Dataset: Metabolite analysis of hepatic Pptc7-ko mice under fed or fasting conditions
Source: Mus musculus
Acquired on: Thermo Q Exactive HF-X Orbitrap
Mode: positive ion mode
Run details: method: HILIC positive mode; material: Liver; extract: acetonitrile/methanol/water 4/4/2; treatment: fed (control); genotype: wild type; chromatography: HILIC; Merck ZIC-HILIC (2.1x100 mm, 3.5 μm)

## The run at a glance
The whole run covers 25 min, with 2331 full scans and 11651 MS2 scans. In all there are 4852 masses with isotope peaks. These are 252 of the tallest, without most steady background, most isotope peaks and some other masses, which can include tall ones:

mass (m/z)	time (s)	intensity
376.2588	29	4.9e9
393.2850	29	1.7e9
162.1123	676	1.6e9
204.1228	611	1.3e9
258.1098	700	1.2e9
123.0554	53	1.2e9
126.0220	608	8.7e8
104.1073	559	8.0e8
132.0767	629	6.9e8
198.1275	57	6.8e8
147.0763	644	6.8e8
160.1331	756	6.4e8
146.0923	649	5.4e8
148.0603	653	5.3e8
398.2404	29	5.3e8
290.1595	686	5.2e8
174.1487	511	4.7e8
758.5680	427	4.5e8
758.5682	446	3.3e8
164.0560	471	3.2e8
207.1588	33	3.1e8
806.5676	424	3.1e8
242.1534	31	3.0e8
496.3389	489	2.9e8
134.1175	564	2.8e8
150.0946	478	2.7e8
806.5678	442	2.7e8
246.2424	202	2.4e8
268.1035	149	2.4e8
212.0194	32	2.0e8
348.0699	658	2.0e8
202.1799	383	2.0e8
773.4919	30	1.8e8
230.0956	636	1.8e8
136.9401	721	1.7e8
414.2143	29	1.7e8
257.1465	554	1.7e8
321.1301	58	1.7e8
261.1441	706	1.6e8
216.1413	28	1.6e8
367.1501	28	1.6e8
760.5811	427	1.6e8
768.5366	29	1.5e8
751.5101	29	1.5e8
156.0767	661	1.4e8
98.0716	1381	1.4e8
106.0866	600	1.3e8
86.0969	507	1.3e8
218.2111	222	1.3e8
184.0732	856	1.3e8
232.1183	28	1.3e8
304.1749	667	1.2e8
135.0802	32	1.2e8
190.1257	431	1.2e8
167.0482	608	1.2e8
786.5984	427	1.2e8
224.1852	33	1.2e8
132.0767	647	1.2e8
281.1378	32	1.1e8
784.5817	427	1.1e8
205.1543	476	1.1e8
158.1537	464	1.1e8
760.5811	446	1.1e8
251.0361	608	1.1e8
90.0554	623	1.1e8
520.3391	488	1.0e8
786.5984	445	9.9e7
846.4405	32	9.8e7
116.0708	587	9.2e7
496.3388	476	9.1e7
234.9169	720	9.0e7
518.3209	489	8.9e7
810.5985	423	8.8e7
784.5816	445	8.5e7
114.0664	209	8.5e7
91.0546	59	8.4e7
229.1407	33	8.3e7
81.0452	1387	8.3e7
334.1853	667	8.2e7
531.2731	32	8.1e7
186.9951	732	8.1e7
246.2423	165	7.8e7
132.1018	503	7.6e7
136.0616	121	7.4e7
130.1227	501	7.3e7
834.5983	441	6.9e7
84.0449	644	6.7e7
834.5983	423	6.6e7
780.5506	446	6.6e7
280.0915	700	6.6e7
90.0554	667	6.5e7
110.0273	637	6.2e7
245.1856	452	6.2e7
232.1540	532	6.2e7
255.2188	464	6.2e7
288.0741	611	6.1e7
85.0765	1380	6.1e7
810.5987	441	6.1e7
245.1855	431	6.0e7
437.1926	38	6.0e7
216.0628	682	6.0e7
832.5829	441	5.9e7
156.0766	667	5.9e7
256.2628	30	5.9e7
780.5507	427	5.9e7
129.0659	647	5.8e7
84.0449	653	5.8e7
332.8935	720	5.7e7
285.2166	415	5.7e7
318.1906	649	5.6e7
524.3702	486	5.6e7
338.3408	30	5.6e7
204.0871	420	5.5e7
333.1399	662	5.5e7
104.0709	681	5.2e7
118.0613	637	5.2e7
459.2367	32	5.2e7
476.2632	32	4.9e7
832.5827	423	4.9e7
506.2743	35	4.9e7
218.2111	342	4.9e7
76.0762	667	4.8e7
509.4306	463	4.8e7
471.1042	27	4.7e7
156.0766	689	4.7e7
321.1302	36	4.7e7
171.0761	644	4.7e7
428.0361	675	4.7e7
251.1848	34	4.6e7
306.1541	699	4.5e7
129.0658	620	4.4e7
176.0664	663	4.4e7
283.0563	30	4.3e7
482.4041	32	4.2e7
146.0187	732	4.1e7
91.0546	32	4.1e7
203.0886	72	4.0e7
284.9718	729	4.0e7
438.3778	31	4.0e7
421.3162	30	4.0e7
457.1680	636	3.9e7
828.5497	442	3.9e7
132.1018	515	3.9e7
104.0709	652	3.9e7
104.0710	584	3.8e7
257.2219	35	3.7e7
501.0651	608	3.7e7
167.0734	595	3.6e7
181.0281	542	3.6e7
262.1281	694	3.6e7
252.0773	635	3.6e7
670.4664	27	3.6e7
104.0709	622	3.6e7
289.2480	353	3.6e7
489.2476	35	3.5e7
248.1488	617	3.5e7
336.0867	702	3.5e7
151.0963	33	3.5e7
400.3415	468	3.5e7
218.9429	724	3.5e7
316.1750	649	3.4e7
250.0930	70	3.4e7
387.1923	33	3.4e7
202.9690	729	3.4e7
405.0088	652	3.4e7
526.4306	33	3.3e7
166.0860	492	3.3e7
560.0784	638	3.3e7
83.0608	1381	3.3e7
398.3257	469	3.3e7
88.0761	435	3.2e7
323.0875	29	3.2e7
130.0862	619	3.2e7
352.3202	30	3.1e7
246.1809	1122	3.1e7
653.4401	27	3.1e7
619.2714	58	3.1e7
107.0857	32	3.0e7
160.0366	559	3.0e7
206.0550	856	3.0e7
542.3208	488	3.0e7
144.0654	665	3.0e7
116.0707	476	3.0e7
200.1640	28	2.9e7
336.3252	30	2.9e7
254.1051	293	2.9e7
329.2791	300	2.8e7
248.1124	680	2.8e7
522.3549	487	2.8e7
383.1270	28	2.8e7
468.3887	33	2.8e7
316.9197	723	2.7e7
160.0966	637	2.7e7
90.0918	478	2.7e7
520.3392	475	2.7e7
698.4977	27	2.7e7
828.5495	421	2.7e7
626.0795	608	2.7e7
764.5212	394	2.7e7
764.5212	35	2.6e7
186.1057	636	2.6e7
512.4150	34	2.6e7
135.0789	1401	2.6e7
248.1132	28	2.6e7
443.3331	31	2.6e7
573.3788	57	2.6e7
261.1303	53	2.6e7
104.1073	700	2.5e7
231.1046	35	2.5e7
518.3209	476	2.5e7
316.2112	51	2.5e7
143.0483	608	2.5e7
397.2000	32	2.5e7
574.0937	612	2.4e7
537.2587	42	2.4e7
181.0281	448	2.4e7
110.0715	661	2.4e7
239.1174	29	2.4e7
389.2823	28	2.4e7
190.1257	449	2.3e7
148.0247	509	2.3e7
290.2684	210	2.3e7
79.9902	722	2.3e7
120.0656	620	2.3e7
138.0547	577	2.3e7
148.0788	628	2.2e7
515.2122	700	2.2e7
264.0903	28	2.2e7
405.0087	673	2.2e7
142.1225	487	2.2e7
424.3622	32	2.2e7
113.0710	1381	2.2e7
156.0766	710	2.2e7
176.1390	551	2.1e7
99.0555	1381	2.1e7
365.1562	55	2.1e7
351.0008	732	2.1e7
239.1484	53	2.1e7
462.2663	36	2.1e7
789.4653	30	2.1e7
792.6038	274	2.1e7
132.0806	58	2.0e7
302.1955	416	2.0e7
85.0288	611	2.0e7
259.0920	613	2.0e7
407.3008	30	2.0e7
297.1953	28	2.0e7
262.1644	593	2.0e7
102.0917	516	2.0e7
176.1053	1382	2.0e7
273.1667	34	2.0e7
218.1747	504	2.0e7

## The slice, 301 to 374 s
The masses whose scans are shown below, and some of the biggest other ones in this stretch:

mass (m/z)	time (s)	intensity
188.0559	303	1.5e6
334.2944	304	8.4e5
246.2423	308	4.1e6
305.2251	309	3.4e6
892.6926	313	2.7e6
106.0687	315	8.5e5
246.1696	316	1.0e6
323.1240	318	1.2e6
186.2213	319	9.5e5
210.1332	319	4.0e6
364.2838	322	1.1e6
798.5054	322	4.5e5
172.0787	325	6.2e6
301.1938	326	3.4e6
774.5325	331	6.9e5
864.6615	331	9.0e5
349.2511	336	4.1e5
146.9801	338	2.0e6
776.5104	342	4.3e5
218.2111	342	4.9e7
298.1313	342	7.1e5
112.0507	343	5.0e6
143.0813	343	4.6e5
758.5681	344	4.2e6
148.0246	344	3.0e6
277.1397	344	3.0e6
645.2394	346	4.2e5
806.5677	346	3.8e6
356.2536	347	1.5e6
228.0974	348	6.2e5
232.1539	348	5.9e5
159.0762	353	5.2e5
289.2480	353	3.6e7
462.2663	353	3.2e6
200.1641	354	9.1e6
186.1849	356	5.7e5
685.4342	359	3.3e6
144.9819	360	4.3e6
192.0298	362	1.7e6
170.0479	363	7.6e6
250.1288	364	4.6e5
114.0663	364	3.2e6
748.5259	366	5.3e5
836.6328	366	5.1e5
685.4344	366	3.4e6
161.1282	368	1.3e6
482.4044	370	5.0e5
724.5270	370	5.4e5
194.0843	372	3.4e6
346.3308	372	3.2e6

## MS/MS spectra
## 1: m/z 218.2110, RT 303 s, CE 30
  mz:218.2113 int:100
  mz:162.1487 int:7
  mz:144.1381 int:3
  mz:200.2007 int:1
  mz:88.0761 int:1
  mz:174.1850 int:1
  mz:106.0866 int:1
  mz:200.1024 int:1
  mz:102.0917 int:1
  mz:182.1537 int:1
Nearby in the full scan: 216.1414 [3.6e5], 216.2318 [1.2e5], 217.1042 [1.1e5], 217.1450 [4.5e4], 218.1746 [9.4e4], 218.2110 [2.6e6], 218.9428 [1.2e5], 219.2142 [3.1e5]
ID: Ion formula C12H28NO2+; adduct and structure open.
Assigned peaks: 218.2113 C12H28NO2+ (precursor); 200.2007 C12H26NO+ (H2O lost); 174.1850 C10H24NO+ (C2H4O lost); 162.1487 C8H20NO2+ (C4H8 lost); 144.1381 C8H18NO+ (C4H10O lost); 106.0866 C4H12NO2+; 102.0917 C5H12NO+; 88.0761 C4H10NO+

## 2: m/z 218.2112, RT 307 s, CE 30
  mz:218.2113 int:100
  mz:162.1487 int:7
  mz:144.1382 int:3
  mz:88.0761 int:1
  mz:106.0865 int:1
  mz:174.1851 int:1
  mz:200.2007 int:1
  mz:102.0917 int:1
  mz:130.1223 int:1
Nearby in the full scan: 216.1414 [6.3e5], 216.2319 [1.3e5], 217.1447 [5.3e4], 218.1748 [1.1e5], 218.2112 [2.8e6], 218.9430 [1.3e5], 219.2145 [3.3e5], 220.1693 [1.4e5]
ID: Ion formula C12H28NO2+; adduct and structure open.
Assigned peaks: 218.2113 C12H28NO2+ (precursor); 200.2007 C12H26NO+ (H2O lost); 174.1851 C10H24NO+ (C2H4O lost); 162.1487 C8H20NO2+ (C4H8 lost); 144.1382 C8H18NO+ (C4H10O lost); 130.1223 C7H16NO+ (C5H12O lost); 106.0865 C4H12NO2+; 102.0917 C5H12NO+; 88.0761 C4H10NO+

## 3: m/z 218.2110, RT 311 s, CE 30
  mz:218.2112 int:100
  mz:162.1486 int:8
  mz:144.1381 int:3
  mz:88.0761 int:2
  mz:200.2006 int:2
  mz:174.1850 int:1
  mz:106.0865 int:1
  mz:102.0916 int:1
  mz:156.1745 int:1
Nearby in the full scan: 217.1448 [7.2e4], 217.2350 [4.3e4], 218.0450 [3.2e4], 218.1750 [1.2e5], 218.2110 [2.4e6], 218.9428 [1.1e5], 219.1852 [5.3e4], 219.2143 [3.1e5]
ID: Ion formula C12H28NO2+; adduct and structure open.
Assigned peaks: 218.2112 C12H28NO2+ (precursor); 200.2006 C12H26NO+ (H2O lost); 174.1850 C10H24NO+ (C2H4O lost); 162.1486 C8H20NO2+ (C4H8 lost); 156.1745 C10H22N+ (C2H6O2 lost); 144.1381 C8H18NO+ (C4H10O lost); 106.0865 C4H12NO2+; 102.0916 C5H12NO+; 88.0761 C4H10NO+

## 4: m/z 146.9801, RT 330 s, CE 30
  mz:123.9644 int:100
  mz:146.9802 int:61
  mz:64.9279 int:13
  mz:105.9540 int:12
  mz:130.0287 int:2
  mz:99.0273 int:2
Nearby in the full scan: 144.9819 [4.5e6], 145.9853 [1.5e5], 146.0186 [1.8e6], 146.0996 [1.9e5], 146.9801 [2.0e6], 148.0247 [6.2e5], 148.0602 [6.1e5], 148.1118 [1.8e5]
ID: Probably not a sample metabolite as such: magnesium adduct ion, MgC2H4N2O2Cl+.

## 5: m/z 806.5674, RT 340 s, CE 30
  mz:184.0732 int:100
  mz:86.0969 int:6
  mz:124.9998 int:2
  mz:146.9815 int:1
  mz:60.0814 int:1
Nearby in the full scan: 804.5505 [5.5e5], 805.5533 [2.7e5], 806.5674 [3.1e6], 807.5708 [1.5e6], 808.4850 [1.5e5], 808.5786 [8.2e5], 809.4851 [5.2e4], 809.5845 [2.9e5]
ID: Level 3: PC 38:6 | C46H80NO8P | [M+H]+. Only the total of carbons and double bonds is known.
Assigned peaks: 184.0732 C5H15NO4P+; 86.0969 C5H12N+

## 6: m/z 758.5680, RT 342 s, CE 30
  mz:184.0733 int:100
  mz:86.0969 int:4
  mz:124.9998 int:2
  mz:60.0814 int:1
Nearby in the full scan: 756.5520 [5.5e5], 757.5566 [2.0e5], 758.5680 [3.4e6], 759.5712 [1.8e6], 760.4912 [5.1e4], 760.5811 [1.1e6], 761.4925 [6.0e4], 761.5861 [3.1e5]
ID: Lipid PC 34:2 (C42H80NO8P, [M+H]+); chains and positions are not fixed.
Assigned peaks: 184.0733 C5H15NO4P+; 86.0969 C5H12N+

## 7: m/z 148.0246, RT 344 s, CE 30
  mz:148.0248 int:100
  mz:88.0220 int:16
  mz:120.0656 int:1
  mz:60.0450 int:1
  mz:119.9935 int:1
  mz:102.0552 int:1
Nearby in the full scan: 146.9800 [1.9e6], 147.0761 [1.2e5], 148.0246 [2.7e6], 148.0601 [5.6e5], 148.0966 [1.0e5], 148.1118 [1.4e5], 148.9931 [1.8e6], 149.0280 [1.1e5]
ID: Ion formula C5H10NS2+; adduct and structure open.
Assigned peaks: 148.0248 C5H10NS2+ (precursor); 88.0220 C3H6NS+ (C2H4S lost)

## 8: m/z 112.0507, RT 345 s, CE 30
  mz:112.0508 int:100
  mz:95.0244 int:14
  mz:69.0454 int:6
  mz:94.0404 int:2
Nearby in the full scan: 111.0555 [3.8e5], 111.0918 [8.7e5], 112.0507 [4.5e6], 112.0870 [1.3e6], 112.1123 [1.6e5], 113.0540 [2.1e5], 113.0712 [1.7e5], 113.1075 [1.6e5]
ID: Ion formula C4H6N3O+; adduct and structure open. Class: Diazines. May be an in-source fragment.
Assigned peaks: 112.0508 C4H6N3O+ (precursor); 95.0244 C4H3N2O+ (NH3 lost); 94.0404 C4H4N3+ (H2O lost); 69.0454 C3H5N2+ (HNCO lost)

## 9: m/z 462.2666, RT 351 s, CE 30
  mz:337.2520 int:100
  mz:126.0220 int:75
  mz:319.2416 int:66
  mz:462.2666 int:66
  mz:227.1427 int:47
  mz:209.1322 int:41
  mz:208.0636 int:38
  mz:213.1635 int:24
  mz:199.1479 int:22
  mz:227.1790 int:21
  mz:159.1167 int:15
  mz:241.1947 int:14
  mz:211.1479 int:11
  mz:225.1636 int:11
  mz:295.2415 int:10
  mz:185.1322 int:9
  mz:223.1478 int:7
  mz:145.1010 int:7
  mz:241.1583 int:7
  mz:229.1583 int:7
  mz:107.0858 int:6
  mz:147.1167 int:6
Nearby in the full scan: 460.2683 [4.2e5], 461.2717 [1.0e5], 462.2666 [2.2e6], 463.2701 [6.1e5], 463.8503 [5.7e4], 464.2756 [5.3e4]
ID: Tentative composition C26H40NO4S+.
Assigned peaks: 462.2666 C26H40NO4S+ (precursor); 337.2520 C24H33O+; 319.2416 C24H31+; 295.2415 C22H31+; 241.1947 C18H25+; 241.1583 C17H21O+; 229.1583 C16H21O+; 227.1790 C17H23+; 227.1427 C16H19O+; 225.1636 C17H21+; 223.1478 C17H19+; 213.1635 C16H21+; 211.1479 C16H19+; 209.1322 C16H17+; 208.0636 C7H14NO4S+; 199.1479 C15H19+; 185.1322 C14H17+; 159.1167 C12H15+; 147.1167 C11H15+; 145.1010 C11H13+; 126.0220 C2H8NO3S+; 107.0858 C8H11+

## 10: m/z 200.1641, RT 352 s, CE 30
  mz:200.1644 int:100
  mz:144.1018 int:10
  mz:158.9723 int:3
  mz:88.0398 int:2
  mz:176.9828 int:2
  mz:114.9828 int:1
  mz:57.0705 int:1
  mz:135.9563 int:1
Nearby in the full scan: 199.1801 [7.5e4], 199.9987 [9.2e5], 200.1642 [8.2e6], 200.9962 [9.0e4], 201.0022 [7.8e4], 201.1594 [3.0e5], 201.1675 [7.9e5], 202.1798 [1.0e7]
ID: Neutral losses: C4H8 to 144.1018. Ranked ion formulas (unconfirmed): C11H22NO2+ 0.67. Top candidate: [M+H]+ of C11H21NO2. Assuming C11H22NO2+: assigned ions: 144.1018 C7H14NO2+, 88.0398 C3H6NO2+, 57.0705 C4H9+. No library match.

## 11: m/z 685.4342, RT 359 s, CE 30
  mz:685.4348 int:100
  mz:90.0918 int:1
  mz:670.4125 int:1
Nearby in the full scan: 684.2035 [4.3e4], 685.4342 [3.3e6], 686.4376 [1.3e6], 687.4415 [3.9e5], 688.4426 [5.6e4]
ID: Ion formula C42H63NaO4P+; adduct and structure open. Another ion of the same compound would help confirm this.

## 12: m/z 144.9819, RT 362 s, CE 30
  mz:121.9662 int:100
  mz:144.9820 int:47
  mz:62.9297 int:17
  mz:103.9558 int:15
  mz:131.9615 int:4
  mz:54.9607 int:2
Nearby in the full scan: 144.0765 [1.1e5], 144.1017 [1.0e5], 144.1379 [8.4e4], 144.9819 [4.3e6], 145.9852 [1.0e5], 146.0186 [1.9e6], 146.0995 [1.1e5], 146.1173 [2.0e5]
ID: Reads as inorganic or metal-containing ion.

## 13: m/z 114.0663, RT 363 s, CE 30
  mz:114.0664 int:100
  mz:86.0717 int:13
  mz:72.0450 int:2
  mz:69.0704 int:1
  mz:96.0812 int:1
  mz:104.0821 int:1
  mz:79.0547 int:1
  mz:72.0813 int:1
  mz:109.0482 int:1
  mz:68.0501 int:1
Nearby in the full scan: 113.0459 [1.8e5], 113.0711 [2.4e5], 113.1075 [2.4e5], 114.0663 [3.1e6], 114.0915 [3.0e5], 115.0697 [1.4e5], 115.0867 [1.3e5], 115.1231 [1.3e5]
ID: [M+H]+ of C4H7N3O; a weak lead is Creatinine, CN1CC(=O)NC1=N or something close to it. Class: Carboxylic acids and derivatives.
Assigned peaks: 114.0664 C4H8N3O+ (precursor); 86.0717 C3H8N3+ (CO lost); 72.0450 C3H6NO+ (CH2N2 lost)
Candidates, with the chance of each: Creatinine, CN1CC(=O)NC1=N as [M+H]+ 27%; Creatine, CN(CC(=O)O)C(=N)N as [M+H-H2O]+ 7%; none of these 66%

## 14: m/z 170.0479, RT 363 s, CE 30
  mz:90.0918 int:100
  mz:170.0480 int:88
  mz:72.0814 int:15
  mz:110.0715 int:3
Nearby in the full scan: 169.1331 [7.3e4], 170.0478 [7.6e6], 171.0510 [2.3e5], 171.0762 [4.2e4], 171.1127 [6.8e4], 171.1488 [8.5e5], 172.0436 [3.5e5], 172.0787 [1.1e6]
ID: Likely formula C4H11NO4S ([M+H]+, ion C4H12NO4S+). Class: Organic sulfuric acids and derivatives.
Assigned peaks: 170.0480 C4H12NO4S+ (precursor); 90.0918 C4H12NO+ (SO3 lost); 72.0814 C4H10N+ (H2O4S lost)
Candidates for C4H11NO4S [M+H]+, with the chance of each: [2-(dimethylamino)ethoxy]sulfonic acid, CN(C)CCOS(=O)(=O)O 7%; 2-(ethylamino)ethyl hydrogen sulfate, CCNCCOS(=O)(=O)O 5%; none of these 88%

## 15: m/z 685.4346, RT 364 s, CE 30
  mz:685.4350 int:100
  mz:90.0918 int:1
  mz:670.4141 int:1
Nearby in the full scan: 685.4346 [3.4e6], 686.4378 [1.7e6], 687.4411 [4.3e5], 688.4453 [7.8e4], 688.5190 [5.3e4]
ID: Ion formula C42H63NaO4P+; adduct and structure open. Another ion of the same compound would help confirm this.

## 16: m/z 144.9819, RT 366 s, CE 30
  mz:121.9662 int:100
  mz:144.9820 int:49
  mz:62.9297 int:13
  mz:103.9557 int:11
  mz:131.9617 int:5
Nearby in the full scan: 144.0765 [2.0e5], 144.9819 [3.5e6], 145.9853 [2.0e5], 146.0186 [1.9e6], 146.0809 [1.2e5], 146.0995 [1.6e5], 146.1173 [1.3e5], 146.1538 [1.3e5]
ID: Reads as inorganic or metal-containing ion.

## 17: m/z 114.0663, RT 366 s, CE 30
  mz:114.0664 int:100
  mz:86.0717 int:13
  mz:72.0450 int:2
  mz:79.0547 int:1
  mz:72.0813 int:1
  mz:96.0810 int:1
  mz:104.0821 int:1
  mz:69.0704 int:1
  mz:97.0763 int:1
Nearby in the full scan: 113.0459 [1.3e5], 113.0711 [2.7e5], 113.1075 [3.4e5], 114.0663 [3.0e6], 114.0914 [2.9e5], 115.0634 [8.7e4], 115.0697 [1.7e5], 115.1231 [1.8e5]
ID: [M+H]+ of C4H7N3O; a weak lead is Creatinine, CN1CC(=O)NC1=N or something close to it. Class: Carboxylic acids and derivatives.
Assigned peaks: 114.0664 C4H8N3O+ (precursor); 86.0717 C3H8N3+ (CO lost); 72.0450 C3H6NO+ (CH2N2 lost)
Candidates, with the chance of each: Creatinine, CN1CC(=O)NC1=N as [M+H]+ 27%; Creatine, CN(CC(=O)O)C(=N)N as [M+H-H2O]+ 7%; none of these 66%

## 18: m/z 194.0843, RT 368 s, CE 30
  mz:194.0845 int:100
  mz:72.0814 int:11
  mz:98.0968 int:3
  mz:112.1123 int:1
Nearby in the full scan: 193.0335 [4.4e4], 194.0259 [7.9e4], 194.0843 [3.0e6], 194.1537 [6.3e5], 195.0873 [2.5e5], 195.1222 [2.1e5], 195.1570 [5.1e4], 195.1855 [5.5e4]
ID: Ion formula C7H16NO3S+; adduct and structure open.
Assigned peaks: 194.0845 C7H16NO3S+ (precursor); 112.1123 C7H14N+ (H2O3S lost); 98.0968 C6H12N+ (CH4O3S lost); 72.0814 C4H10N+

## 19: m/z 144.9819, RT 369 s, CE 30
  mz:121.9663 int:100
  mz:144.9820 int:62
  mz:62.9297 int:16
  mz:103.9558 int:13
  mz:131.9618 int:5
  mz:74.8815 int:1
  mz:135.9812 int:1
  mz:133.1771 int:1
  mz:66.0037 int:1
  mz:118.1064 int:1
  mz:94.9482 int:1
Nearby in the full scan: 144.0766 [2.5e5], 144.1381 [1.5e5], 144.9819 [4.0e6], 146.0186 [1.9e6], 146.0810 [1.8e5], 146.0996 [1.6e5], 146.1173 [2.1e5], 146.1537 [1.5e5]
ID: Reads as inorganic or metal-containing ion.

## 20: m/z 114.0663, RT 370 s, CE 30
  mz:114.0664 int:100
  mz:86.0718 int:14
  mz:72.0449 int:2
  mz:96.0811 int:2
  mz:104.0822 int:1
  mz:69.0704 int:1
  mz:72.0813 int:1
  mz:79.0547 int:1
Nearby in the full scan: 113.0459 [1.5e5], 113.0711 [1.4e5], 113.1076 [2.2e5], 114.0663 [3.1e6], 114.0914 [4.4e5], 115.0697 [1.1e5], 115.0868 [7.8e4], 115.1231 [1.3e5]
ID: [M+H]+ of C4H7N3O; a weak lead is Creatinine, CN1CC(=O)NC1=N or something close to it. Class: Carboxylic acids and derivatives.
Assigned peaks: 114.0664 C4H8N3O+ (precursor); 86.0718 C3H8N3+ (CO lost); 72.0449 C3H6NO+ (CH2N2 lost)
Candidates, with the chance of each: Creatinine, CN1CC(=O)NC1=N as [M+H]+ 27%; Creatine, CN(CC(=O)O)C(=N)N as [M+H-H2O]+ 7%; none of these 66%

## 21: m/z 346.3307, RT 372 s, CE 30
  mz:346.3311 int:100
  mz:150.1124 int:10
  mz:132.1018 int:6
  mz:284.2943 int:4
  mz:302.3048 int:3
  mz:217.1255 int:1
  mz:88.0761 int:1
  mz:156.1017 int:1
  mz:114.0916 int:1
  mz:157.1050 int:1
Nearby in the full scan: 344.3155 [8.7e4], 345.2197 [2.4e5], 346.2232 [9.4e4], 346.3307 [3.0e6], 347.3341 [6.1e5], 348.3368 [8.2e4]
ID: Ion formula C20H44NO3+; adduct and structure open. Class: Organonitrogen compounds.
Assigned peaks: 346.3311 C20H44NO3+ (precursor); 302.3048 C18H40NO2+ (C2H4O lost); 284.2943 C18H38NO+ (C2H6O2 lost); 150.1124 C6H16NO3+; 132.1018 C6H14NO2+; 114.0916 C6H12NO+; 88.0761 C4H10NO+

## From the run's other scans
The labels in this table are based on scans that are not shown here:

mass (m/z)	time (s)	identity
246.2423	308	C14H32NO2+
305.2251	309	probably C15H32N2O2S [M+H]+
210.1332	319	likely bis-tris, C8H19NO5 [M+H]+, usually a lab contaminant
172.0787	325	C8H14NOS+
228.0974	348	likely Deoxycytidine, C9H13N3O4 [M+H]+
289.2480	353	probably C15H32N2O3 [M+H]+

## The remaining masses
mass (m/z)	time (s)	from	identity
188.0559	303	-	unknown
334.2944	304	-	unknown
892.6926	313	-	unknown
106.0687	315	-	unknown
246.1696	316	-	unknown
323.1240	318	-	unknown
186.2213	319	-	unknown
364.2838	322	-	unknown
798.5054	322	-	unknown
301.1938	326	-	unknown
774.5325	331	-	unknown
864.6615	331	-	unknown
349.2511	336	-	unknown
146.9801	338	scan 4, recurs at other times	probably a magnesium adduct ion (perhaps background, or a peak's tail)
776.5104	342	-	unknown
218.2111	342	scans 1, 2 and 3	C12H28NO2+
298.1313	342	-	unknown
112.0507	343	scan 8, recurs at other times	C4H6N3O+ (perhaps background, or a peak's tail)
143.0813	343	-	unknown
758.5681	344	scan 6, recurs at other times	PC 34:2, C42H80NO8P [M+H]+ (perhaps background, or a peak's tail)
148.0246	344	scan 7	C5H10NS2+
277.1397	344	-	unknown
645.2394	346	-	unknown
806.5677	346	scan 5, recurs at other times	PC 38:6, C46H80NO8P [M+H]+ (perhaps background, or a peak's tail)
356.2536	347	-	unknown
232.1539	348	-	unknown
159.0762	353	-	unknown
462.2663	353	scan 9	tentatively C26H40NO4S+
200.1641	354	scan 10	unknown
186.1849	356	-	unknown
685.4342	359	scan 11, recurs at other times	probably C42H63NaO4P+ (perhaps background, or a peak's tail)
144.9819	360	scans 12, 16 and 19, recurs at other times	probably an inorganic or metal-containing ion (perhaps background, or a peak's tail)
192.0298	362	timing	probably [M+Na]+ of the molecule that gives 170.0479 (C4H11NO4S)
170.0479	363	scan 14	probably C4H11NO4S [M+H]+
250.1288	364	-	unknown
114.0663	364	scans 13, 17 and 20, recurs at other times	tentatively Creatinine or an isomer, C4H7N3O [M+H]+ (perhaps background, or a peak's tail)
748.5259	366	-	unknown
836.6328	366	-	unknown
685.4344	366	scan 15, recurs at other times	probably C42H63NaO4P+ (perhaps background, or a peak's tail)
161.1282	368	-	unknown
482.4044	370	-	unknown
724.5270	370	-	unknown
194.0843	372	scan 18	C7H16NO3S+
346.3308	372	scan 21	C20H44NO3+

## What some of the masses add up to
- At 363 s, 2 masses probably come from one molecule, C4H11NO4S: 170.0479 [M+H]+ and 192.0298 [M+Na]+.